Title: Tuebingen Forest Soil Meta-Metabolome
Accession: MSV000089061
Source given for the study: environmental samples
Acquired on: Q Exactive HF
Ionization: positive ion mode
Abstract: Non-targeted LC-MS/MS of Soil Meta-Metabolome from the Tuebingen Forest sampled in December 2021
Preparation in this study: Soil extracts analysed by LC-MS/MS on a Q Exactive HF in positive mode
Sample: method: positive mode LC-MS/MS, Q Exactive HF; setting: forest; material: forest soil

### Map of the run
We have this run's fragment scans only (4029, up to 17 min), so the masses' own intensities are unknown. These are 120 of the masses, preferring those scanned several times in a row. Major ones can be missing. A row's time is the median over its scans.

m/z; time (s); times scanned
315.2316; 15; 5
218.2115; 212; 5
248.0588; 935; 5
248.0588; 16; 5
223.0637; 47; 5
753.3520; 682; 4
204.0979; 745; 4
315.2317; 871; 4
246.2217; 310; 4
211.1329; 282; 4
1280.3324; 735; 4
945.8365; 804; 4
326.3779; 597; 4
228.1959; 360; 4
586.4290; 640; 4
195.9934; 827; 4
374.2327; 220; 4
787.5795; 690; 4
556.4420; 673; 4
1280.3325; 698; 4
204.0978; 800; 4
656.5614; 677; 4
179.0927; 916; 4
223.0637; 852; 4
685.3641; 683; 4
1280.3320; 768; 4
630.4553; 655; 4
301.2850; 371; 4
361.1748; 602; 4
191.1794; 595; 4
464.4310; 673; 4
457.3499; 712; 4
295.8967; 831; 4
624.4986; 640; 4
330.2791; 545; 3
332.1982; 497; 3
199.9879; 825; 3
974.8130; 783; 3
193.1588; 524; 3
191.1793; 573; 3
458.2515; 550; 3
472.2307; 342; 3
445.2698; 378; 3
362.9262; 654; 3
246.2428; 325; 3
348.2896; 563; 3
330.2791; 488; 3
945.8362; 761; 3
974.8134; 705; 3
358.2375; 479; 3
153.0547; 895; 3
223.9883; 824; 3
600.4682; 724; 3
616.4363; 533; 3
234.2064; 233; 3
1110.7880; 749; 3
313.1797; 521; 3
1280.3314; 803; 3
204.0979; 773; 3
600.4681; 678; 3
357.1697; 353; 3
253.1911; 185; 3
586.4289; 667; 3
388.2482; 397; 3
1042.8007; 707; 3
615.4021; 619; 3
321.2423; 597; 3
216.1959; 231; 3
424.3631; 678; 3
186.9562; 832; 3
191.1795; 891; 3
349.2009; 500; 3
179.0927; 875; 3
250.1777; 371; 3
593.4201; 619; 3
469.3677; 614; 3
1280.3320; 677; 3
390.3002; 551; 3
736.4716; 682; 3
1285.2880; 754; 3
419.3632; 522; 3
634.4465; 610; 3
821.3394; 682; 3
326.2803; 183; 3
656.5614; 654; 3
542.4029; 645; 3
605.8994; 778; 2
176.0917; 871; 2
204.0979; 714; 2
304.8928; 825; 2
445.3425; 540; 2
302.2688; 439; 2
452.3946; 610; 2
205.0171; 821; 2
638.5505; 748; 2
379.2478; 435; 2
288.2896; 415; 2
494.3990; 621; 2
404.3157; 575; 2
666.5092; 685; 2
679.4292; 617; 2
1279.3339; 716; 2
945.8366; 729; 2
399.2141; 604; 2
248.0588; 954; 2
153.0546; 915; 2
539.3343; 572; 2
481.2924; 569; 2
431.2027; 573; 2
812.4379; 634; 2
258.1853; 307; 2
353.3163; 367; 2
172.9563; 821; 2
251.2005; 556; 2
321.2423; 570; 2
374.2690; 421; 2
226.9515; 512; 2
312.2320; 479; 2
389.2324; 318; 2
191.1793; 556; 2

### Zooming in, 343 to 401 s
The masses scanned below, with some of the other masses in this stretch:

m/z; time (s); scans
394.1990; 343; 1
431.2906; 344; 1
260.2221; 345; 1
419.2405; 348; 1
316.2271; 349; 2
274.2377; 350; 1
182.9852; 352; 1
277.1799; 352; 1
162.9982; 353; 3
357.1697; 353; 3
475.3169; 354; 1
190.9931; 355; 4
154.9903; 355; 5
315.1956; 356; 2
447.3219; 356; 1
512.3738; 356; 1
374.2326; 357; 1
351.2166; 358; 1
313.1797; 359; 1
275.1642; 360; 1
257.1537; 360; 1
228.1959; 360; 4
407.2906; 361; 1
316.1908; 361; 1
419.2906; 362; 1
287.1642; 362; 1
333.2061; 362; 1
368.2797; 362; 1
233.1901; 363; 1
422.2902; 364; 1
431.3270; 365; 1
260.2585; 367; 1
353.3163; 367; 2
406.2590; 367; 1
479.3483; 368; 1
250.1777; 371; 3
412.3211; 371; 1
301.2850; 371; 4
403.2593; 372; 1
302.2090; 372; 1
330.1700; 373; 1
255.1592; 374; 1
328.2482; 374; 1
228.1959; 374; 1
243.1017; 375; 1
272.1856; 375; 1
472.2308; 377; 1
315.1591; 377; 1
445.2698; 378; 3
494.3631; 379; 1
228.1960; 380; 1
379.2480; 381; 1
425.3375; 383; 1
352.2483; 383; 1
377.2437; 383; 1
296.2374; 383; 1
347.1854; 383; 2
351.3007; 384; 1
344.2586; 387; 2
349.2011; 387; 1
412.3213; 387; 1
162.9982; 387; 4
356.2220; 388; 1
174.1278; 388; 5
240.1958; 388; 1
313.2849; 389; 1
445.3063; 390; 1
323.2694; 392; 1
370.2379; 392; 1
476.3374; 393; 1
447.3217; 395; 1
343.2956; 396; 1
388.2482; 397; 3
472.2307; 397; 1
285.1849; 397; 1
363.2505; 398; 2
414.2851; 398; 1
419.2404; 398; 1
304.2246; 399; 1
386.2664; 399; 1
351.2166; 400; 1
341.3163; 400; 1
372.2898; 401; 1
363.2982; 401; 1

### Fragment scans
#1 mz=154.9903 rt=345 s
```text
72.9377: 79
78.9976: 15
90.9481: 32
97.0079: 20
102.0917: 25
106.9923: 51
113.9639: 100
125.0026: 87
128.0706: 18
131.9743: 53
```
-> Likely iron adduct ion: FeC4H7N2O+.

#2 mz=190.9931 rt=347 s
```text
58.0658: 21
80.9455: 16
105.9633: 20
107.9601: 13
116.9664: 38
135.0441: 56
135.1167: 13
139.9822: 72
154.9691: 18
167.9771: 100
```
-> Reads as inorganic or metal-containing ion.

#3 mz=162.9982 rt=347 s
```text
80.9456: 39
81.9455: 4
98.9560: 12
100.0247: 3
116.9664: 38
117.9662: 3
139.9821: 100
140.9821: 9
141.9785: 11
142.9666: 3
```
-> Reads as inorganic or metal-containing ion.

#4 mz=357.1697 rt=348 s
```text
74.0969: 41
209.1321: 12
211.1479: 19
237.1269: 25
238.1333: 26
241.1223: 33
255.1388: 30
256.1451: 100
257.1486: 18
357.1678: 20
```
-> Ion formula probably C21H25O5+. Another ion of the same compound would help confirm this.

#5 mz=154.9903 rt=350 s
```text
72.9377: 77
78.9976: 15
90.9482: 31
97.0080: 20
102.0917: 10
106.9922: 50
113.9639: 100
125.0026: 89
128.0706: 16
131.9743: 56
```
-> Likely iron adduct ion: FeC4H7N2O+.

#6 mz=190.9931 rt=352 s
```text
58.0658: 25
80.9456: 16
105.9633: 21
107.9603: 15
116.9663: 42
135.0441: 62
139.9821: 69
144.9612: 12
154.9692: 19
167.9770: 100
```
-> Reads as inorganic or metal-containing ion.

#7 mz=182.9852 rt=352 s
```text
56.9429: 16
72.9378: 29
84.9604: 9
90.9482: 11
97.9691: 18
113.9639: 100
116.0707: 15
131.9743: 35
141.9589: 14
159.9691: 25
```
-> Reads as inorganic or metal-containing ion.

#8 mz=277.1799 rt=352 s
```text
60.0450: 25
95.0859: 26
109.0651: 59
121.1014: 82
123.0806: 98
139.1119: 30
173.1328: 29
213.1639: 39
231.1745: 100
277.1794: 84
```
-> Ion C17H25O3+, likely [M+H]+ of C17H24O3; structure open.
Possible structures for C17H24O3 [M+H]+ (probability):
- 13-Keto-8(14)-Podocarpen-18-oic acid, CC1(C(=O)O)CCCC2(C)C3CCC(=O)C=C3CCC12, p=35%
- other, p=65%

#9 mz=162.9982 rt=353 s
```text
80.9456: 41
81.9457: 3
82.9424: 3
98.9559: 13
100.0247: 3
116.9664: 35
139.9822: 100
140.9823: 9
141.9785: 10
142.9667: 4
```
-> Reads as inorganic or metal-containing ion.

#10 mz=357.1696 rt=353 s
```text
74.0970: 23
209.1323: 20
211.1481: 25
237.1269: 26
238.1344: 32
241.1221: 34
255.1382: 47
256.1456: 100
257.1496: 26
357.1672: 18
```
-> Low-mass fragments fit 74.0970 C4H12N+.

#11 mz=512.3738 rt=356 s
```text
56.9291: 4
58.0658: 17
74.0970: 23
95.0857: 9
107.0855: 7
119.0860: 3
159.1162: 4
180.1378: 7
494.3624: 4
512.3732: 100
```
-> Ion C32H50NO4+, likely [M+H]+ of C32H49NO4; structure open. This scan alone may not settle the call.
Possible structures for C32H49NO4 [M+H]+ (probability):
- CC(=O)OC1CCC2(C)OC(=O)C1(C)C2CCC12C3C(C(C)C)CCC1(C)C1CCC4(CCCC42)N3C1, p=27%
- CC(=O)OC1CC2(C)C(CC(N)C3C4(C)CCC(O)C(C)C4CCC32C)C1=C(C=CC=C(C)C)C(C)=O, p=4%
- other, p=69%

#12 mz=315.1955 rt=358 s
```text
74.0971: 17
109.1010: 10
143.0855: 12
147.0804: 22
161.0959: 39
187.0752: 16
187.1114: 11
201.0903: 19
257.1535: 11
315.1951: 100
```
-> Composition C20H27O3+; not identified further.

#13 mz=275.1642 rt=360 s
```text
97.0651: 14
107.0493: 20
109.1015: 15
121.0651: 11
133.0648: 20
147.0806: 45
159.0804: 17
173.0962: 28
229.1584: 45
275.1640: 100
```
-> Ion C17H23O3+, likely [M+H]+ of C17H22O3; structure open.
Possible structures for C17H22O3 [M+H]+ (probability):
- Podocarpic acid, CC1(C(=O)O)CCCC2(C)c3cc(O)ccc3CCC12, p=54%
- 13-Hydroxy-8,11,13-podocarpatrien-18-oic acid, CC1(C(=O)O)CCCC2(C)c3ccc(O)cc3CCC12, p=9%
- CC12CCC(=O)C=C1CCC1C2=CCCC1(C)C(=O)O, p=7%
- other, p=30%

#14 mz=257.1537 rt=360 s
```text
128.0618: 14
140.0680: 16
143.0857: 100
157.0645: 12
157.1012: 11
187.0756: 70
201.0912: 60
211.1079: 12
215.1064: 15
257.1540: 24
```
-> Ion formula probably C17H21O2+.

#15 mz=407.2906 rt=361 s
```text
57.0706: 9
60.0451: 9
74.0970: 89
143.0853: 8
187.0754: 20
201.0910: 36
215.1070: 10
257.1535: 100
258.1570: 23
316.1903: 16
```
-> Ion formula probably C23H39N2O4+. Another ion of the same compound would help confirm this.

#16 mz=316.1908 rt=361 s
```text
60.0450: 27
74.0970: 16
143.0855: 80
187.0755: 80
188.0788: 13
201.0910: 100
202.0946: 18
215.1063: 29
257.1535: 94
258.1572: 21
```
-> Ion C19H26NO3+, likely [M+H]+ of C19H25NO3; structure open.
Possible structures for C19H25NO3 [M+H]+ (probability):
- COc1ccc2c(c1OC)C13CCN(C)C(C2)C1CCC(=O)C3, p=20%
- COc1ccc2c(c1O)C13CCN(C)C(C2)C1CC(C)C(=O)C3, p=12%
- COc1ccc2c(c1O)C13CCN(C)C(C2)C1CCC(=O)C3C, p=4%
- other, p=64%

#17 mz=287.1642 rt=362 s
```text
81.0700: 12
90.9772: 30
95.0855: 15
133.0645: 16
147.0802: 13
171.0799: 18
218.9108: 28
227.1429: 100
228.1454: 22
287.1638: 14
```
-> Composition C18H23O3+; not identified further.

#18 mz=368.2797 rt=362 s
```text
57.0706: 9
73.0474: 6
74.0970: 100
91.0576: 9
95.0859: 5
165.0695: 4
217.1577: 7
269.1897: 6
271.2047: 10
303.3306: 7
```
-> Composition C21H38NO4+; not identified further.

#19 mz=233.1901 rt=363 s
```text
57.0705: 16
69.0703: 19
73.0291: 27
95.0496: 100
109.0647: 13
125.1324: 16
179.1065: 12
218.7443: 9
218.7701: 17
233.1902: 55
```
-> Composition C16H25O+; not identified further.

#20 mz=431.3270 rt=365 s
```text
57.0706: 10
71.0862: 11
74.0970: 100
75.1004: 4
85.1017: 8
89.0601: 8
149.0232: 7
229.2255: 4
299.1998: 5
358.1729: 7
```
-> Ion formula probably C26H43N2O3+. Another ion of the same compound would help confirm this.

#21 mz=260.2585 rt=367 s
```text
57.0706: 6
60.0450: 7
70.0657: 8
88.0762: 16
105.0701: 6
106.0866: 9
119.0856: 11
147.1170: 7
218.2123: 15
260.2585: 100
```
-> Composition C15H34NO2+; not identified further.

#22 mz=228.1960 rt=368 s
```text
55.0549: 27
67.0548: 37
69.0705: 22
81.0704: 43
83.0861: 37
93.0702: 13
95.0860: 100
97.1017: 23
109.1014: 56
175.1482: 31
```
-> Composition C13H26NO2+; not identified further.

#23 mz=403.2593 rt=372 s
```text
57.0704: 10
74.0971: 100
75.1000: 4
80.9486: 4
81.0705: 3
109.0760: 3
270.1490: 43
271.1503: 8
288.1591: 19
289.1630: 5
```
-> Ranked ion formulas (unconfirmed): C23H35N2O4+, score 0.70. Top candidate: [M+H]+ of C23H34N2O4. Low-mass fragments fit 74.0971 C4H12N+, 57.0704 C4H9+.

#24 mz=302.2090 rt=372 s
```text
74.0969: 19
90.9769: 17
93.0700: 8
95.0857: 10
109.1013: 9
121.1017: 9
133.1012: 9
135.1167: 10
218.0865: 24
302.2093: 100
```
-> Low-mass fragments fit 135.1167 C10H15+, 109.1013 C8H13+, 95.0857 C7H11+, 93.0700 C7H9+, 74.0969 C4H12N+.

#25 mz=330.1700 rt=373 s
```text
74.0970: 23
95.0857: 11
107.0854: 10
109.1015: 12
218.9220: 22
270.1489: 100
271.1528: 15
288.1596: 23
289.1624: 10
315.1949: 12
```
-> Ion C19H24NO4+, likely [M+H]+ of C19H23NO4; structure open.

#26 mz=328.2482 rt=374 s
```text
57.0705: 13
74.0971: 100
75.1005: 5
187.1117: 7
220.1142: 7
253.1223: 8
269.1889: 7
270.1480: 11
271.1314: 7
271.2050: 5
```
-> Composition C18H34NO4+; not identified further.

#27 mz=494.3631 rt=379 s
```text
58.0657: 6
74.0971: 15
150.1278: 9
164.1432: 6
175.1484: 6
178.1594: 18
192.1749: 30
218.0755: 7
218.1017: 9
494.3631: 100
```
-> Ion formula probably C32H48NO3+. Another ion of the same compound would help confirm this.

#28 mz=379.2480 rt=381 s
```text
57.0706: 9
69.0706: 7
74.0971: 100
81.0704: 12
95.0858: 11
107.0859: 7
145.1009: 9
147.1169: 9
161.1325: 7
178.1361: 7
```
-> Ion formula probably C22H35O5+. Some main peaks are unassigned, so the spectrum may be mixed.

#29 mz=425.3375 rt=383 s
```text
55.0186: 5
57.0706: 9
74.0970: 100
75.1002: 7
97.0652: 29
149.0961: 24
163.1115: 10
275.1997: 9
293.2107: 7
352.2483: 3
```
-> Ion formula probably C24H45N2O4+. Another ion of the same compound would help confirm this.

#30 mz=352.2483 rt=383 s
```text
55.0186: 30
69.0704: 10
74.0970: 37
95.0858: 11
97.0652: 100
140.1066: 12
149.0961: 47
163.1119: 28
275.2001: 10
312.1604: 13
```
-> Composition C20H34NO4+; not identified further.

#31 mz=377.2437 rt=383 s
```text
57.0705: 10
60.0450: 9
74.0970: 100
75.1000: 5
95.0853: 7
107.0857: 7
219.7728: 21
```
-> Ion formula probably C21H33N2O4+. Another ion of the same compound would help confirm this.

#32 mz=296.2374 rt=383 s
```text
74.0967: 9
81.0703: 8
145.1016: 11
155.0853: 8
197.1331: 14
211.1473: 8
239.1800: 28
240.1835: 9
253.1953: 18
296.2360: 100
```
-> Ranked ion formulas (unconfirmed): C21H30N+, score 0.57. Low-mass fragments fit 145.1016 C11H13+, 81.0703 C6H9+, 74.0967 C4H12N+.

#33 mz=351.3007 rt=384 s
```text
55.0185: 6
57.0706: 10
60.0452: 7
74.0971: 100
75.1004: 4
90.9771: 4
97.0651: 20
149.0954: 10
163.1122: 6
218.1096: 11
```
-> Ion formula probably C21H39N2O2+. Another ion of the same compound would help confirm this.

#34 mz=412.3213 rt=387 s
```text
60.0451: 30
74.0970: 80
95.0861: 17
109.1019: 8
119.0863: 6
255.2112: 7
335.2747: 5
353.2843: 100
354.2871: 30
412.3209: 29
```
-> Low-mass fragments fit 95.0861 C7H11+, 74.0970 C4H12N+.

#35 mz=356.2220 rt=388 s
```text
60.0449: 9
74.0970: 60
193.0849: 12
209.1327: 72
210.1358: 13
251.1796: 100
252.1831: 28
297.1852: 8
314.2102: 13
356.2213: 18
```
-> Ion formula probably C22H30NO3+.

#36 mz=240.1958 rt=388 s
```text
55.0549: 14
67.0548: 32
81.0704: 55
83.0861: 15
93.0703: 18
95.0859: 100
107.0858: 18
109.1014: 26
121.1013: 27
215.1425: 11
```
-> Composition C14H26NO2+; not identified further.

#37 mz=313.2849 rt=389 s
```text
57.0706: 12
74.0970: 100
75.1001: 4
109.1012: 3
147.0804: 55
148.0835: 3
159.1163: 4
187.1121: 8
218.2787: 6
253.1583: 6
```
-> Ion formula probably C18H37N2O2+. Another ion of the same compound would help confirm this.

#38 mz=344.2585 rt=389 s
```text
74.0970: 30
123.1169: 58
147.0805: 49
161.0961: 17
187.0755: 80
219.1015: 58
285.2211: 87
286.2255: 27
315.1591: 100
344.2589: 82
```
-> Ion C22H34NO2+, likely [M+H]+ of C22H33NO2; structure open. This scan alone may not settle the call.

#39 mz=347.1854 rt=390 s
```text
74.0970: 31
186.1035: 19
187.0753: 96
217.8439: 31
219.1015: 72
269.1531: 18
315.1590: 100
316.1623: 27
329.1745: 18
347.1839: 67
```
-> Losses from the precursor: H2O to 329.1745, CH4O to 315.1590. Low-mass fragments fit 74.0970 C4H12N+.

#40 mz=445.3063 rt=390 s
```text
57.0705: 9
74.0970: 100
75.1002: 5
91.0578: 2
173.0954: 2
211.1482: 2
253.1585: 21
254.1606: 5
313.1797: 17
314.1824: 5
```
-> Ranked ion formulas (unconfirmed): C26H41N2O4+, score 0.57. Top candidate: [M+H]+ of C26H40N2O4. Low-mass fragments fit 74.0970 C4H12N+.

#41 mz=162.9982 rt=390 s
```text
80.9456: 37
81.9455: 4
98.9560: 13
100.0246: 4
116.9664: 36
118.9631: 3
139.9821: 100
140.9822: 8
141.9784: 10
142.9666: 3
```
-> Reads as inorganic or metal-containing ion.

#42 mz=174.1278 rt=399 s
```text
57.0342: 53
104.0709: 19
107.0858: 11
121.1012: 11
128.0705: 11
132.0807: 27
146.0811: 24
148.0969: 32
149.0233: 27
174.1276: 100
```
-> Ion formula probably C12H16N+.

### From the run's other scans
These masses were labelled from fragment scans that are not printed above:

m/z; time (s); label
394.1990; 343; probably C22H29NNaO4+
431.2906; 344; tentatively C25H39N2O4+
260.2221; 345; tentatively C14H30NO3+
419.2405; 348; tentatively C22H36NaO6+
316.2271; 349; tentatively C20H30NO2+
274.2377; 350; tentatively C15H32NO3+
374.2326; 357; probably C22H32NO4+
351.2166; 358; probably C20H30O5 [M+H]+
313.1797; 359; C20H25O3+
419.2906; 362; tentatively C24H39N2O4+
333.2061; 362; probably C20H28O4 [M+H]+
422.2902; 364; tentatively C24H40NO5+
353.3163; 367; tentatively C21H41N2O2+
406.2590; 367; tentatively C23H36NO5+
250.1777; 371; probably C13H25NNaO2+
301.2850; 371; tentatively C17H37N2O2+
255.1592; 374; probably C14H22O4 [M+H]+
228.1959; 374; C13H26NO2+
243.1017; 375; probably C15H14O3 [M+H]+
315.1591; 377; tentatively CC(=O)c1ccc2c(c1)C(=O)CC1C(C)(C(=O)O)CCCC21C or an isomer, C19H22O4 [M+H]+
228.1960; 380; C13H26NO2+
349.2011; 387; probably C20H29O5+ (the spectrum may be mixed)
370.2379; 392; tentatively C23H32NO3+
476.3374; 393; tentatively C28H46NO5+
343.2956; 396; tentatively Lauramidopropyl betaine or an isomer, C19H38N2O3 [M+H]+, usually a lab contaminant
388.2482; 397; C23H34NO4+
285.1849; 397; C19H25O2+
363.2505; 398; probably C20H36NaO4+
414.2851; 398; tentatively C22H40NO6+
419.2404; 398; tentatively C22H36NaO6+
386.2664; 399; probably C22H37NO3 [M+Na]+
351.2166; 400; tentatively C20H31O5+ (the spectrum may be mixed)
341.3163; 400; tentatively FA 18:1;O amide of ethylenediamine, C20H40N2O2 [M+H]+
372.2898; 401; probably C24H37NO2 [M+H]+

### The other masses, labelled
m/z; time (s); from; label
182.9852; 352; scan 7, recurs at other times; probably an inorganic or metal-containing ion (perhaps background, or a peak's tail)
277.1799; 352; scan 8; probably C17H24O3 [M+H]+
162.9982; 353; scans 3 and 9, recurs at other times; probably an inorganic or metal-containing ion (perhaps background, or a peak's tail)
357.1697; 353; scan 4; tentatively C21H25O5+
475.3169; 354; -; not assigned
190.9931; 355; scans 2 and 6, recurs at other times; probably an inorganic or metal-containing ion (perhaps background, or a peak's tail)
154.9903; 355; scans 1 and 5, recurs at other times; probably an iron adduct ion (perhaps background, or a peak's tail)
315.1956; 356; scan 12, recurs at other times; C20H27O3+ (perhaps background, or a peak's tail)
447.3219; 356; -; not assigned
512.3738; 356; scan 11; probably C32H49NO4 [M+H]+
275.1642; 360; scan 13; probably C17H22O3 [M+H]+
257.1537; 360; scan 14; tentatively C17H21O2+
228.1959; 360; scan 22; C13H26NO2+
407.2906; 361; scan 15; tentatively C23H39N2O4+
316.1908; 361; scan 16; probably C19H25NO3 [M+H]+
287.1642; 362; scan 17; C18H23O3+
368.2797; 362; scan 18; C21H38NO4+
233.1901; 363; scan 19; C16H25O+
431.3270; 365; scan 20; tentatively C26H43N2O3+
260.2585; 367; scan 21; C15H34NO2+
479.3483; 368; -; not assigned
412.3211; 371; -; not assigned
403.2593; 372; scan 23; not assigned
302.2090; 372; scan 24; not assigned
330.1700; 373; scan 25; probably C19H23NO4 [M+H]+
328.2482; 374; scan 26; C18H34NO4+
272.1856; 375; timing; probably [M+NH4]+ of the molecule that gives 255.1592 (C14H22O4)
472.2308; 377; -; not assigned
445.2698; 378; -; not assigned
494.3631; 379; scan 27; tentatively C32H48NO3+
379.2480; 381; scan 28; tentatively C22H35O5+ (the spectrum may be mixed)
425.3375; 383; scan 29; tentatively C24H45N2O4+
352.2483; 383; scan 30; C20H34NO4+
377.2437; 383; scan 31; tentatively C21H33N2O4+
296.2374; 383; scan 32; not assigned
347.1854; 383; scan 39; not assigned
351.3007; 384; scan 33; tentatively C21H39N2O2+
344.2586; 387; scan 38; probably C22H33NO2 [M+H]+
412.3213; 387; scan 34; not assigned
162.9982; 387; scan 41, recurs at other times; probably an inorganic or metal-containing ion (perhaps background, or a peak's tail)
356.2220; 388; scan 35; tentatively C22H30NO3+
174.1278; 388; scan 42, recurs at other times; tentatively C12H16N+ (perhaps background, or a peak's tail)
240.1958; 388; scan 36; C14H26NO2+
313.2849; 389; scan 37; tentatively C18H37N2O2+
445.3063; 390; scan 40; not assigned
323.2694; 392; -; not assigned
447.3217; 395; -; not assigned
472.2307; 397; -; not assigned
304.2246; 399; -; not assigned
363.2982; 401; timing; probably [M+Na]+ of the molecule that gives 341.3163 (tentatively FA 18:1;O amide of ethylenediamine)

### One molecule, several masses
- At 374 s, 2 masses probably come from one molecule, C14H22O4: 255.1592 [M+H]+ and 272.1856 [M+NH4]+.
- At 400 s, 2 masses probably come from one molecule, tentatively FA 18:1;O amide of ethylenediamine (C20H40N2O2): 341.3163 [M+H]+ and 363.2982 [M+Na]+.